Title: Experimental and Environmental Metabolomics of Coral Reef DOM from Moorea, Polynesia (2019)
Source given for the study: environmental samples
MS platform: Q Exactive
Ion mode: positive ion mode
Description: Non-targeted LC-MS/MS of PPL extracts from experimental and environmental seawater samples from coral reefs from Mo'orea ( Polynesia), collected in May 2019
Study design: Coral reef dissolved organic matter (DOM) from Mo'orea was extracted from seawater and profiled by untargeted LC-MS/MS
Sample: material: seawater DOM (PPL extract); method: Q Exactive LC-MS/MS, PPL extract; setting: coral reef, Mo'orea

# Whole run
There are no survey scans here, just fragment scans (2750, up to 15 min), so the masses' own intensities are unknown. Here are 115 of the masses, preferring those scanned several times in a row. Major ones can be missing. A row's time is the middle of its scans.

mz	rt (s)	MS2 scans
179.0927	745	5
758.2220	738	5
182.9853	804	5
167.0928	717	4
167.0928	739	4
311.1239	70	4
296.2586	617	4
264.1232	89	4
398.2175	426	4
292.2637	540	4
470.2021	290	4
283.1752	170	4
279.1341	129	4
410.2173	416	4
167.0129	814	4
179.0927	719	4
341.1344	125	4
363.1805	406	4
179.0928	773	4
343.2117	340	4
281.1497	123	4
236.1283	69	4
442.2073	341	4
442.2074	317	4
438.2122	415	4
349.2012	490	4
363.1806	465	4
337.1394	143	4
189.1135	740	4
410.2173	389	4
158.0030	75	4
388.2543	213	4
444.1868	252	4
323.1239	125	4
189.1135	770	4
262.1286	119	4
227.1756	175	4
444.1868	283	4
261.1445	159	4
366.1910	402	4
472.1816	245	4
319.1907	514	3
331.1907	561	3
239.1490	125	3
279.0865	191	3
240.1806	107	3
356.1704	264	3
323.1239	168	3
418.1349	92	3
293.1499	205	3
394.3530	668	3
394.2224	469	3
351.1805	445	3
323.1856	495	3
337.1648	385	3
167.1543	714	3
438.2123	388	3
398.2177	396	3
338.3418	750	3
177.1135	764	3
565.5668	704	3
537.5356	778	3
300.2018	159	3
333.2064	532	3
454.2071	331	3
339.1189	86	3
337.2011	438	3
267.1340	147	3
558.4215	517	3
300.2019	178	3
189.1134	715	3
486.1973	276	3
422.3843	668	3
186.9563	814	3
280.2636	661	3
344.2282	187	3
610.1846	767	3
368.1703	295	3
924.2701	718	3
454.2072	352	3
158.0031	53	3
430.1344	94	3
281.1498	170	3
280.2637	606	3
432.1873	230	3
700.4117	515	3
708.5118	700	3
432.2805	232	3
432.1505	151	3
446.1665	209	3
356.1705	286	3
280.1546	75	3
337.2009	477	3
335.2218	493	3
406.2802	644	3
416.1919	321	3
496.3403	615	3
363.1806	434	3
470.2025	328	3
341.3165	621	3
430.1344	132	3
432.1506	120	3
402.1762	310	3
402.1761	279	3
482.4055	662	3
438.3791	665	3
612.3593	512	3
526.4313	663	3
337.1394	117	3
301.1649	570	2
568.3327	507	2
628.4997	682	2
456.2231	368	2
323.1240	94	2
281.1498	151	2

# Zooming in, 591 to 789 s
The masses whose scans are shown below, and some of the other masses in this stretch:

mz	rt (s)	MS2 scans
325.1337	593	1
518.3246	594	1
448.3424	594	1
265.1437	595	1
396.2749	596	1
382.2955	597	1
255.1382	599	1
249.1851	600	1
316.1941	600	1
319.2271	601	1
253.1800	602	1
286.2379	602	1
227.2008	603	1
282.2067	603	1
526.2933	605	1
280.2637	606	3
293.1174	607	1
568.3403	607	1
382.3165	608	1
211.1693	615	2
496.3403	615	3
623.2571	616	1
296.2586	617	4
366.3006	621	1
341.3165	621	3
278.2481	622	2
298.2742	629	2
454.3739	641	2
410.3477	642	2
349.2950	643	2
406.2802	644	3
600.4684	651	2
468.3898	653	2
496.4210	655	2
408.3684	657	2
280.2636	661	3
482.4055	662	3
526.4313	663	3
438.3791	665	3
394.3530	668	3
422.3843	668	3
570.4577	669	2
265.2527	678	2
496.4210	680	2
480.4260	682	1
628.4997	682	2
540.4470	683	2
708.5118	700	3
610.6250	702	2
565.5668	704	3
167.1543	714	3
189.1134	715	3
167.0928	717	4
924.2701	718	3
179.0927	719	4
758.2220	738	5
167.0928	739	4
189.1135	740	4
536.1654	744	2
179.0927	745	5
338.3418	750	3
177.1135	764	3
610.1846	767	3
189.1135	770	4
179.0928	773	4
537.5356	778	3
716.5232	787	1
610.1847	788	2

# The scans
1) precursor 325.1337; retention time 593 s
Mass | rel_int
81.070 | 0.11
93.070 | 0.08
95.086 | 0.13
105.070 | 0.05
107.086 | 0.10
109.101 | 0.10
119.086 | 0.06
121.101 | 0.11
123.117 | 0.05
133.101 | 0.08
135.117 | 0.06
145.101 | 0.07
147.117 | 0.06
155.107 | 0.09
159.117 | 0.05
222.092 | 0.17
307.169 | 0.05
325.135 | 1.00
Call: Tentative formulas, best first: C22H17N2O+ 0.69. If right, neutral C22H16N2O, [M+H]+. Under C22H17N2O+: peaks explained: 222.092 C15H12NO+, 105.070 C8H9+, 93.070 C7H9+, 81.070 C6H9+. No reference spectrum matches.

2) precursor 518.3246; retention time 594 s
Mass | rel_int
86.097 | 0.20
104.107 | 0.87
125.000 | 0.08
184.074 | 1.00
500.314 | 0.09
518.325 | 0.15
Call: Lipid: LPC 18:3 (C26H48NO7P, [M+H]+).
Assigned peaks:
  86.097 C5H12N+
  104.107 C5H14NO+
  125.000 C2H6O4P+
  184.074 C5H15NO4P+
  500.314 C26H47NO6P+ (H2O lost)
  518.325 precursor

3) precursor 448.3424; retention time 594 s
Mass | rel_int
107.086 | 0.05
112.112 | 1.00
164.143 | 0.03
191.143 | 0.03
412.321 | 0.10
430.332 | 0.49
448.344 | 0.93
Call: Composition C27H46NO4+; not identified further. Class: Steroids and steroid derivatives.
Assigned peaks:
  107.086 C8H11+
  112.112 C7H14N+
  412.321 C27H42NO2+ (2 H2O lost)
  430.332 C27H44NO3+ (H2O lost)
  448.344 precursor

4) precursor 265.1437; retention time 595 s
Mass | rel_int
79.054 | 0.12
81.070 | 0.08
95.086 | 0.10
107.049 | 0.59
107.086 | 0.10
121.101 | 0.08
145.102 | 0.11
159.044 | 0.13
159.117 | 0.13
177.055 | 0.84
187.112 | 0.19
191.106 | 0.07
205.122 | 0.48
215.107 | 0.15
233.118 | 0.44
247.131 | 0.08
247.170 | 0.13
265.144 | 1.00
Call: Composition C15H21O4+; not identified further.
Assigned peaks:
  79.054 C6H7+
  81.070 C6H9+
  95.086 C7H11+
  107.049 C7H7O+
  107.086 C8H11+
  121.101 C9H13+
  145.102 C11H13+
  159.117 C12H15+
  177.055 C10H9O3+ (C5H12O lost)
  187.112 C13H15O+ (C2H6O3 lost)
  191.106 C12H15O2+ (C3H6O2 lost)
  205.122 C13H17O2+ (C2H4O2 lost)
  215.107 C14H15O2+
  233.118 C14H17O3+ (CH4O lost)
  265.144 precursor

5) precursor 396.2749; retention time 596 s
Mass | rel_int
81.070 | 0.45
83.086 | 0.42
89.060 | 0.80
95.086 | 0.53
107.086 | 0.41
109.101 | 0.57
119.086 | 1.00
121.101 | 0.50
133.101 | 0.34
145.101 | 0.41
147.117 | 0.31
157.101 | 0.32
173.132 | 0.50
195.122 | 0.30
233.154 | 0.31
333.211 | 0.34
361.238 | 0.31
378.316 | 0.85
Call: Likely formula C22H34O5 ([M+NH4]+, ion C22H38NO5+).
Assigned peaks:
  81.070 C6H9+
  83.086 C6H11+
  95.086 C7H11+
  107.086 C8H11+
  109.101 C8H13+
  119.086 C9H11+
  121.101 C9H13+
  133.101 C10H13+
  145.101 C11H13+
  147.117 C11H15+
  157.101 C12H13+
  173.132 C13H17+
  233.154 C15H21O2+
  361.238 C22H33O4+ (H2O + NH3 lost)
Possible structures for C22H34O5 [M+NH4]+ (probability):
  CC(=O)OCC1=CC(=O)CC2C1(C)CCC(C)C2(C)CCC(C)CC(=O)O 0.20
  Pleuromutilin, C=CC1(C)CC(OC(=O)CO)C2(C)C(C)CCC3(CCC(=O)C32)C(C)C1O 0.14
  other 0.66

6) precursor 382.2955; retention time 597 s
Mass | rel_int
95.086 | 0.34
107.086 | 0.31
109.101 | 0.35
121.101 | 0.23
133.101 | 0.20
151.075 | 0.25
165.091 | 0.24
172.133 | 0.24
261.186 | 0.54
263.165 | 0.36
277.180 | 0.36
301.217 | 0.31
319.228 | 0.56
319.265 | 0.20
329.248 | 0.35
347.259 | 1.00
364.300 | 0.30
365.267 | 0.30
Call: Composition C22H40NO4+; not identified further.
Assigned peaks:
  95.086 C7H11+
  107.086 C8H11+
  109.101 C8H13+
  121.101 C9H13+
  133.101 C10H13+
  151.075 C9H11O2+
  165.091 C10H13O2+
  172.133 C9H18NO2+
  301.217 C20H29O2+
  319.228 C20H31O3+
  329.248 C22H33O2+ (2 H2O + NH3 lost)
  347.259 C22H35O3+ (H2O + NH3 lost)

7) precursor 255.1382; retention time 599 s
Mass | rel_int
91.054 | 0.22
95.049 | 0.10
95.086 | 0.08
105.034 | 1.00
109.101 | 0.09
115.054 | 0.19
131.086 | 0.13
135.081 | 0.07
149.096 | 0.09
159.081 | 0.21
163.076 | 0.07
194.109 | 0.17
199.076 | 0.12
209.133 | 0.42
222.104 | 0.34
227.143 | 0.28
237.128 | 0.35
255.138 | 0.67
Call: Composition C17H19O2+; not identified further.
Assigned peaks:
  91.054 C7H7+
  95.049 C6H7O+
  95.086 C7H11+
  105.034 C7H5O+
  109.101 C8H13+
  115.054 C9H7+
  131.086 C10H11+
  135.081 C9H11O+
  149.096 C10H13O+
  159.081 C11H11O+ (C6H8O lost)
  163.076 C10H11O2+ (C7H8 lost)
  194.109 C15H14+•
  199.076 C13H11O2+ (C4H8 lost)
  209.133 C16H17+ (CH2O2 lost)
  222.104 C16H14O+•
  227.143 C16H19O+ (CO lost)
  237.128 C17H17O+ (H2O lost)
  255.138 precursor

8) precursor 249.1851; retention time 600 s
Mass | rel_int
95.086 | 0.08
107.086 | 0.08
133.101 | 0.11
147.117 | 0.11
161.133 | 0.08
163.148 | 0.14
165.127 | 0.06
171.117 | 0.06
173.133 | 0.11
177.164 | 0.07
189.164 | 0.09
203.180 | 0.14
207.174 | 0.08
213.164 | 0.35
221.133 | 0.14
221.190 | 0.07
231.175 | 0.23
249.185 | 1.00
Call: Composition C16H25O2+; not identified further.
Assigned peaks:
  95.086 C7H11+
  107.086 C8H11+
  133.101 C10H13+
  147.117 C11H15+
  161.133 C12H17+ (C4H8O2 lost)
  163.148 C12H19+ (C4H6O2 lost)
  165.127 C11H17O+ (C5H8O lost)
  171.117 C13H15+
  173.133 C13H17+ (C3H8O2 lost)
  177.164 C13H21+ (C3H4O2 lost)
  189.164 C14H21+ (C2H4O2 lost)
  203.180 C15H23+ (CH2O2 lost)
  207.174 C14H23O+ (C2H2O lost)
  213.164 C16H21+ (2 H2O lost)
  221.190 C15H25O+ (CO lost)
  231.175 C16H23O+ (H2O lost)
  249.185 precursor

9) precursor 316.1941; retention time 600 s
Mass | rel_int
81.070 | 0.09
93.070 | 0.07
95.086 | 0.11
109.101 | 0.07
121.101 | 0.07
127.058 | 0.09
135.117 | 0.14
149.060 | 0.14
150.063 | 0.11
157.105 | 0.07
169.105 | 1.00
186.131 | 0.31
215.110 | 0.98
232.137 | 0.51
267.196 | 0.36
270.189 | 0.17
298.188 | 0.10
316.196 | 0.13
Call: Likely formula C16H29NO3S ([M+H]+, ion C16H30NO3S+).
Assigned peaks:
  81.070 C6H9+
  93.070 C7H9+
  95.086 C7H11+
  109.101 C8H13+
  121.101 C9H13+
  127.058 C7H11S+
  135.117 C10H15+
  149.060 C9H9O2+
  157.105 C9H17S+
  169.105 C10H17S+
  186.131 C10H20NS+
  215.110 C11H19O2S+
  232.137 C11H22NO2S+ (C5H8O lost)
  267.196 C16H27O3+ (H3NS lost)
  270.189 C15H28NOS+ (CH2O2 lost)
  316.196 precursor

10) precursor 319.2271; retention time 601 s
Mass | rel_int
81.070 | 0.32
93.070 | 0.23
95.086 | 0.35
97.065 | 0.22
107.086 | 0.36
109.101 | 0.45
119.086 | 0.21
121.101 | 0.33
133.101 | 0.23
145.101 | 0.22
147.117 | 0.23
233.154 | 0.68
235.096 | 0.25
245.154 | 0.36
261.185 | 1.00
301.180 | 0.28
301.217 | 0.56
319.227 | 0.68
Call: Composition C20H31O3+; not identified further.
Assigned peaks:
  81.070 C6H9+
  93.070 C7H9+
  95.086 C7H11+
  97.065 C6H9O+
  107.086 C8H11+
  109.101 C8H13+
  119.086 C9H11+
  121.101 C9H13+
  133.101 C10H13+
  145.101 C11H13+
  147.117 C11H15+
  233.154 C15H21O2+ (C5H10O lost)
  245.154 C16H21O2+ (C4H10O lost)
  261.185 C17H25O2+ (C3H6O lost)
  301.217 C20H29O2+ (H2O lost)
  319.227 precursor

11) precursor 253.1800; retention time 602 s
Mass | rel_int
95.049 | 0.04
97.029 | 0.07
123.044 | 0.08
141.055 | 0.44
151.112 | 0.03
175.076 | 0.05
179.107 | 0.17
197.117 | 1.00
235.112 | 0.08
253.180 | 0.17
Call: Composition C15H25O3+; not identified further.
Assigned peaks:
  97.029 C5H5O2+
  123.044 C7H7O2+
  141.055 C7H9O3+
  179.107 C11H15O2+ (C4H10O lost)
  197.117 C11H17O3+ (C4H8 lost)
  253.180 precursor

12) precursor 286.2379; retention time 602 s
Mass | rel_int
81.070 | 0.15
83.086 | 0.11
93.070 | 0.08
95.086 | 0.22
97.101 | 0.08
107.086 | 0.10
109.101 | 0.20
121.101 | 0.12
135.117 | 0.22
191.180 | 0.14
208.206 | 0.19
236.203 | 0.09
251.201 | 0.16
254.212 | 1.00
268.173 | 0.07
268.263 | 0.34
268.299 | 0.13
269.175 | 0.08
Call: Likely formula C16H31NO3 ([M+H]+, ion C16H32NO3+).
Assigned peaks:
  81.070 C6H9+
  83.086 C6H11+
  93.070 C7H9+
  95.086 C7H11+
  97.101 C7H13+
  107.086 C8H11+
  109.101 C8H13+
  121.101 C9H13+
  135.117 C10H15+
  191.180 C14H23+
  208.206 C14H26N+ (C2H6O3 lost)
  251.201 C16H27O2+ (H2O + NH3 lost)
  254.212 C15H28NO2+ (CH4O lost)

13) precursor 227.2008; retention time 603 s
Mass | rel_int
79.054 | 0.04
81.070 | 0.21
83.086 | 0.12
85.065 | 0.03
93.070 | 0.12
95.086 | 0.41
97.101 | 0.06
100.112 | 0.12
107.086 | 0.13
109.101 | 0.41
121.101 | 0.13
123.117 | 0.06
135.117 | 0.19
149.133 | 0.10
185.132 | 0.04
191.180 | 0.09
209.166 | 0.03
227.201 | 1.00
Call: Composition C14H27O2+; not identified further.
Assigned peaks:
  79.054 C6H7+
  81.070 C6H9+
  83.086 C6H11+
  85.065 C5H9O+
  93.070 C7H9+
  95.086 C7H11+
  97.101 C7H13+
  107.086 C8H11+
  109.101 C8H13+
  121.101 C9H13+
  123.117 C9H15+
  149.133 C11H17+
  191.180 C14H23+ (2 H2O lost)
  227.201 precursor

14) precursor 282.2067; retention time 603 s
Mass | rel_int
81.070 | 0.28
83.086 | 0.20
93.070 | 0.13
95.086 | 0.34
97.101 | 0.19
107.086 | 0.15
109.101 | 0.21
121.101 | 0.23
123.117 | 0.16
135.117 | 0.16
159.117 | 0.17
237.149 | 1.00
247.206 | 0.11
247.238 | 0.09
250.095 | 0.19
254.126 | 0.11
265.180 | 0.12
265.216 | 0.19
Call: Ion formula probably C16H28NO3+.
Assigned peaks:
  81.070 C6H9+
  83.086 C6H11+
  93.070 C7H9+
  95.086 C7H11+
  97.101 C7H13+
  107.086 C8H11+
  109.101 C8H13+
  121.101 C9H13+
  123.117 C9H15+
  135.117 C10H15+
  237.149 C14H21O3+ (C2H7N lost)
  265.180 C16H25O3+ (NH3 lost)

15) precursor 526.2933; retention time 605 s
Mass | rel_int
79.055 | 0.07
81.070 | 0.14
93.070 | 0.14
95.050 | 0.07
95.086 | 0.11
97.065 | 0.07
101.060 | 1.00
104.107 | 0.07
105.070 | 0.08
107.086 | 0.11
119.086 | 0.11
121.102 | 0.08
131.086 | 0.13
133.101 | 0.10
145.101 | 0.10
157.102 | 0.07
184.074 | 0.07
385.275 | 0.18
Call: Composition C27H45NO7P+; not identified further. Class: Glycerophospholipids. This scan alone may not settle the call.
Assigned peaks:
  79.055 C6H7+
  81.070 C6H9+
  93.070 C7H9+
  95.050 C6H7O+
  95.086 C7H11+
  97.065 C6H9O+
  101.060 C5H9O2+
  104.107 C5H14NO+
  105.070 C8H9+
  107.086 C8H11+
  119.086 C9H11+
  121.102 C9H13+
  131.086 C10H11+
  133.101 C10H13+
  145.101 C11H13+
  157.102 C12H13+
  184.074 C5H15NO4P+
  385.275 C25H37O3+

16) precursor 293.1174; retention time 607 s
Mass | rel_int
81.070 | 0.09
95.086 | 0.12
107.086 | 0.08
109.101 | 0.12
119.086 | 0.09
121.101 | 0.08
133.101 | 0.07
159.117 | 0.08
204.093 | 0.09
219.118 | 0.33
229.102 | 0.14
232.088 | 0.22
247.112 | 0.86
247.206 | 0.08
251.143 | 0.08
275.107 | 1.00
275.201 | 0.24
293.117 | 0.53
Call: Composition C19H17O3+; not identified further.
Assigned peaks:
  81.070 C6H9+
  95.086 C7H11+
  107.086 C8H11+
  119.086 C9H11+
  219.118 C17H15+ (C2H2O3 lost)
  229.102 C18H13+ (CH2O2 + H2O lost)
  232.088 C17H12O+•
  247.112 C18H15O+ (CH2O2 lost)
  275.107 C19H15O2+ (H2O lost)
  293.117 precursor

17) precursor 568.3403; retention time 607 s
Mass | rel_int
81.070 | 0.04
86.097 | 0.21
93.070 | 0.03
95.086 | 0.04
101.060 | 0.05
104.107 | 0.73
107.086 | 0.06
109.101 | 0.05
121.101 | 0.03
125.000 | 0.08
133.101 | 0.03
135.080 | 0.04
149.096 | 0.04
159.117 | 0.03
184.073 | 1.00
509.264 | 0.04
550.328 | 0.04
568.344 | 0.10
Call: A weak lead: LPC 22:6, C30H50NO7P, [M+H]+.
Assigned peaks:
  81.070 C6H9+
  86.097 C5H12N+
  101.060 C5H9O2+
  104.107 C5H14NO+
  107.086 C8H11+
  109.101 C8H13+
  125.000 C2H6O4P+
  135.080 C9H11O+
  184.073 C5H15NO4P+
  568.344 precursor

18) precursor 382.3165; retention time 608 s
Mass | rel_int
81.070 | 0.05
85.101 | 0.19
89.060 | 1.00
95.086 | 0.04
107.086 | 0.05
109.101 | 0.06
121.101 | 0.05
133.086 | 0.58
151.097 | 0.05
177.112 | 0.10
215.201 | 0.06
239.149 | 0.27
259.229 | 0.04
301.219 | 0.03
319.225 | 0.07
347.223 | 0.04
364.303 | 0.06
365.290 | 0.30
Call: Likely formula C19H40O6 ([M+NH4]+, ion C19H44NO6+).
Assigned peaks:
  81.070 C6H9+
  85.101 C6H13+
  89.060 C4H9O2+
  95.086 C7H11+
  107.086 C8H11+
  109.101 C8H13+
  121.101 C9H13+
  133.086 C6H13O3+
  151.097 C6H15O4+
  177.112 C8H17O4+
  239.149 C10H23O6+
  365.290 C19H41O6+ (NH3 lost)

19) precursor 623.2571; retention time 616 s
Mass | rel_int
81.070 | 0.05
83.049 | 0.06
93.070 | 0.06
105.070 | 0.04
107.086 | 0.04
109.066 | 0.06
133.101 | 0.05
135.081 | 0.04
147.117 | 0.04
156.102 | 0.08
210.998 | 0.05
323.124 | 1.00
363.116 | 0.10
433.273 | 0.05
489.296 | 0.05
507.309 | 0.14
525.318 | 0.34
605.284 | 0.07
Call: Small ions: 156.102 C8H14NO2+, 93.070 C7H9+, 83.049 C5H7O+. No confident formula. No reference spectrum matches.

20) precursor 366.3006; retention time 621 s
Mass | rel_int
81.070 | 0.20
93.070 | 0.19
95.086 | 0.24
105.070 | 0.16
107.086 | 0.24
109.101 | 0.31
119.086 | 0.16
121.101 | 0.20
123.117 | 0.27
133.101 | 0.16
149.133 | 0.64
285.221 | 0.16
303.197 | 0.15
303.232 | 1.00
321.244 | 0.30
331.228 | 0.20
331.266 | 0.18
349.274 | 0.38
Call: Likely formula C22H36O3 ([M+NH4]+, ion C22H40NO3+).
Assigned peaks:
  81.070 C6H9+
  93.070 C7H9+
  95.086 C7H11+
  105.070 C8H9+
  107.086 C8H11+
  109.101 C8H13+
  119.086 C9H11+
  121.101 C9H13+
  123.117 C9H15+
  133.101 C10H13+
  149.133 C11H17+
  285.221 C20H29O+
  303.232 C20H31O2+
  349.274 C22H37O3+ (NH3 lost)

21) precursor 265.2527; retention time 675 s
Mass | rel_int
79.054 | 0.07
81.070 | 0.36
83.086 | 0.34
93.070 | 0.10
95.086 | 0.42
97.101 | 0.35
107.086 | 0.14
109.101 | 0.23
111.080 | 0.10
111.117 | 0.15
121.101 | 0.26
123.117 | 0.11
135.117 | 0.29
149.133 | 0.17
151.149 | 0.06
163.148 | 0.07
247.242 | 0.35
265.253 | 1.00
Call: FA 18:1, C18H34O2, [M+H-H2O]+ (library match).
Assigned peaks:
  79.054 C6H7+
  81.070 C6H9+
  83.086 C6H11+
  93.070 C7H9+
  95.086 C7H11+
  97.101 C7H13+
  107.086 C8H11+
  109.101 C8H13+
  111.080 C7H11O+
  111.117 C8H15+
  121.101 C9H13+
  123.117 C9H15+
  135.117 C10H15+
  149.133 C11H17+
  151.149 C11H19+
  163.148 C12H19+
  247.242 C18H31+ (H2O lost)
  265.253 precursor

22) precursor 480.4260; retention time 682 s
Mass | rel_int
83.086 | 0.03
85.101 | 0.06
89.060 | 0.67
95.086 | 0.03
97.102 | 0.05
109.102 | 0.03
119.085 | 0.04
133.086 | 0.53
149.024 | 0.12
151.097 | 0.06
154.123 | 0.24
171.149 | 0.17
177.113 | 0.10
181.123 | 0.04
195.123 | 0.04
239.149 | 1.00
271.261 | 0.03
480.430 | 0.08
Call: Composition C26H58NO6+; not identified further.
Assigned peaks:
  85.101 C6H13+
  97.102 C7H13+
  119.085 C9H11+
  151.097 C6H15O4+
  154.123 C9H16NO+
  195.123 C8H19O5+
  239.149 C10H23O6+
  480.430 precursor

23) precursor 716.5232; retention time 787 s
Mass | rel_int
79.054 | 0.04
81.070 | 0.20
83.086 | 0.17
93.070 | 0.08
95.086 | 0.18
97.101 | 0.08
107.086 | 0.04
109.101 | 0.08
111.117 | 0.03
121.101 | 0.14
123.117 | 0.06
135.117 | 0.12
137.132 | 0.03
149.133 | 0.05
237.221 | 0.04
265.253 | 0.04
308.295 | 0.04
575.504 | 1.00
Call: PE 34:2, C39H74NO8P, [M+H]+; phosphatidylethanolamine by its class-specific fragments. Sum composition; the individual chains are not resolved.
Assigned peaks:
  79.054 C6H7+
  81.070 C6H9+
  83.086 C6H11+
  93.070 C7H9+
  95.086 C7H11+
  97.101 C7H13+
  107.086 C8H11+
  109.101 C8H13+
  121.101 C9H13+
  123.117 C9H15+
  135.117 C10H15+
  149.133 C11H17+
  237.221 C16H29O+
  308.295 C20H38NO+
  575.504 C37H67O4+

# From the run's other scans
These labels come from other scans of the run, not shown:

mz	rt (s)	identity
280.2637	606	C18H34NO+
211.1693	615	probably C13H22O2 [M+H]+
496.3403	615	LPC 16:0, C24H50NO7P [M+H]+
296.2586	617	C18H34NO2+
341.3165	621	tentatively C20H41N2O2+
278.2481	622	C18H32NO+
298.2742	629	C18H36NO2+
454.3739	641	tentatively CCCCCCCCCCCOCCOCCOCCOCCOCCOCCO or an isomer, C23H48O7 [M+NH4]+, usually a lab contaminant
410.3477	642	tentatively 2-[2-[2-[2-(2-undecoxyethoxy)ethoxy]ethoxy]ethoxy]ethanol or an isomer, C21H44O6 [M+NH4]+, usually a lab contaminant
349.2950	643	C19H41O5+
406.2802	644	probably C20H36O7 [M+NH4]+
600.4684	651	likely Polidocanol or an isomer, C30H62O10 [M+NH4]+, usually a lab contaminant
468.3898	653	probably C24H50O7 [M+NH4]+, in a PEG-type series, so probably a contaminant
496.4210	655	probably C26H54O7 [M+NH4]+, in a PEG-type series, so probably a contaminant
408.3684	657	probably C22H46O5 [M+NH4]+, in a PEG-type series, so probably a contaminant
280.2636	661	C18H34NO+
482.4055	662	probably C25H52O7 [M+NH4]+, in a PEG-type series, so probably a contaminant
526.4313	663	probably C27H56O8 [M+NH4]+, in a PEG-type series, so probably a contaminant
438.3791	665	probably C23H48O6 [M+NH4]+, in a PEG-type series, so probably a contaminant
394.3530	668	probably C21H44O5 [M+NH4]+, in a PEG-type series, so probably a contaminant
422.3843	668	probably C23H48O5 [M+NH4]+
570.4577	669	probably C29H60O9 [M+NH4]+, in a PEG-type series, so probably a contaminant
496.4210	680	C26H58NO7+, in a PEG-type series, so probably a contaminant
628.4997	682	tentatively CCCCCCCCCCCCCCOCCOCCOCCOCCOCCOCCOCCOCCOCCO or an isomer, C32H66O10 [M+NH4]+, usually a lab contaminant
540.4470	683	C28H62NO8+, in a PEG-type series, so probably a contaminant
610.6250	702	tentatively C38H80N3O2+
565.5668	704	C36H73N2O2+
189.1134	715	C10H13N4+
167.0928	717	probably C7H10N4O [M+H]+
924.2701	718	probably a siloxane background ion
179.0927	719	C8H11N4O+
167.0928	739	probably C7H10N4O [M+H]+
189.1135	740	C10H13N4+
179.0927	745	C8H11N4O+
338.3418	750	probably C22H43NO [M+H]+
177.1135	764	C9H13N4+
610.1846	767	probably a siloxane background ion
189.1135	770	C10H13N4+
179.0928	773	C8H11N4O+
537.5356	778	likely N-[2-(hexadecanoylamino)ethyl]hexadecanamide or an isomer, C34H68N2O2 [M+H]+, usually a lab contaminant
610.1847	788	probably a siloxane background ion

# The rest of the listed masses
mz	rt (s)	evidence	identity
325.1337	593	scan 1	not assigned
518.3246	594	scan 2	LPC 18:3, C26H48NO7P [M+H]+
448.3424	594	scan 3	C27H46NO4+
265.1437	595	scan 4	C15H21O4+
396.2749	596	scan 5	probably C22H34O5 [M+NH4]+
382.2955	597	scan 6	C22H40NO4+
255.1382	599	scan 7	C17H19O2+
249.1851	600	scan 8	C16H25O2+
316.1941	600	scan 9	probably C16H29NO3S [M+H]+
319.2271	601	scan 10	C20H31O3+
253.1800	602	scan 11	C15H25O3+
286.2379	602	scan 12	probably C16H31NO3 [M+H]+
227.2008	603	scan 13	C14H27O2+
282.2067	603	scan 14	tentatively C16H28NO3+
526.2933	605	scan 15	probably C27H45NO7P+
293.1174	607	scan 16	C19H17O3+
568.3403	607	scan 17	tentatively LPC 22:6, C30H50NO7P [M+H]+
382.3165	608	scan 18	probably C19H40O6 [M+NH4]+
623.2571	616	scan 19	not assigned
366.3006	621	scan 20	probably C22H36O3 [M+NH4]+
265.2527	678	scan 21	putatively FA 18:1, C18H34O2 [M+H-H2O]+
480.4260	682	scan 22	C26H58NO6+
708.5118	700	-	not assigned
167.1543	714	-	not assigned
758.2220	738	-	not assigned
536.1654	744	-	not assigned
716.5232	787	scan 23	PE 34:2, C39H74NO8P [M+H]+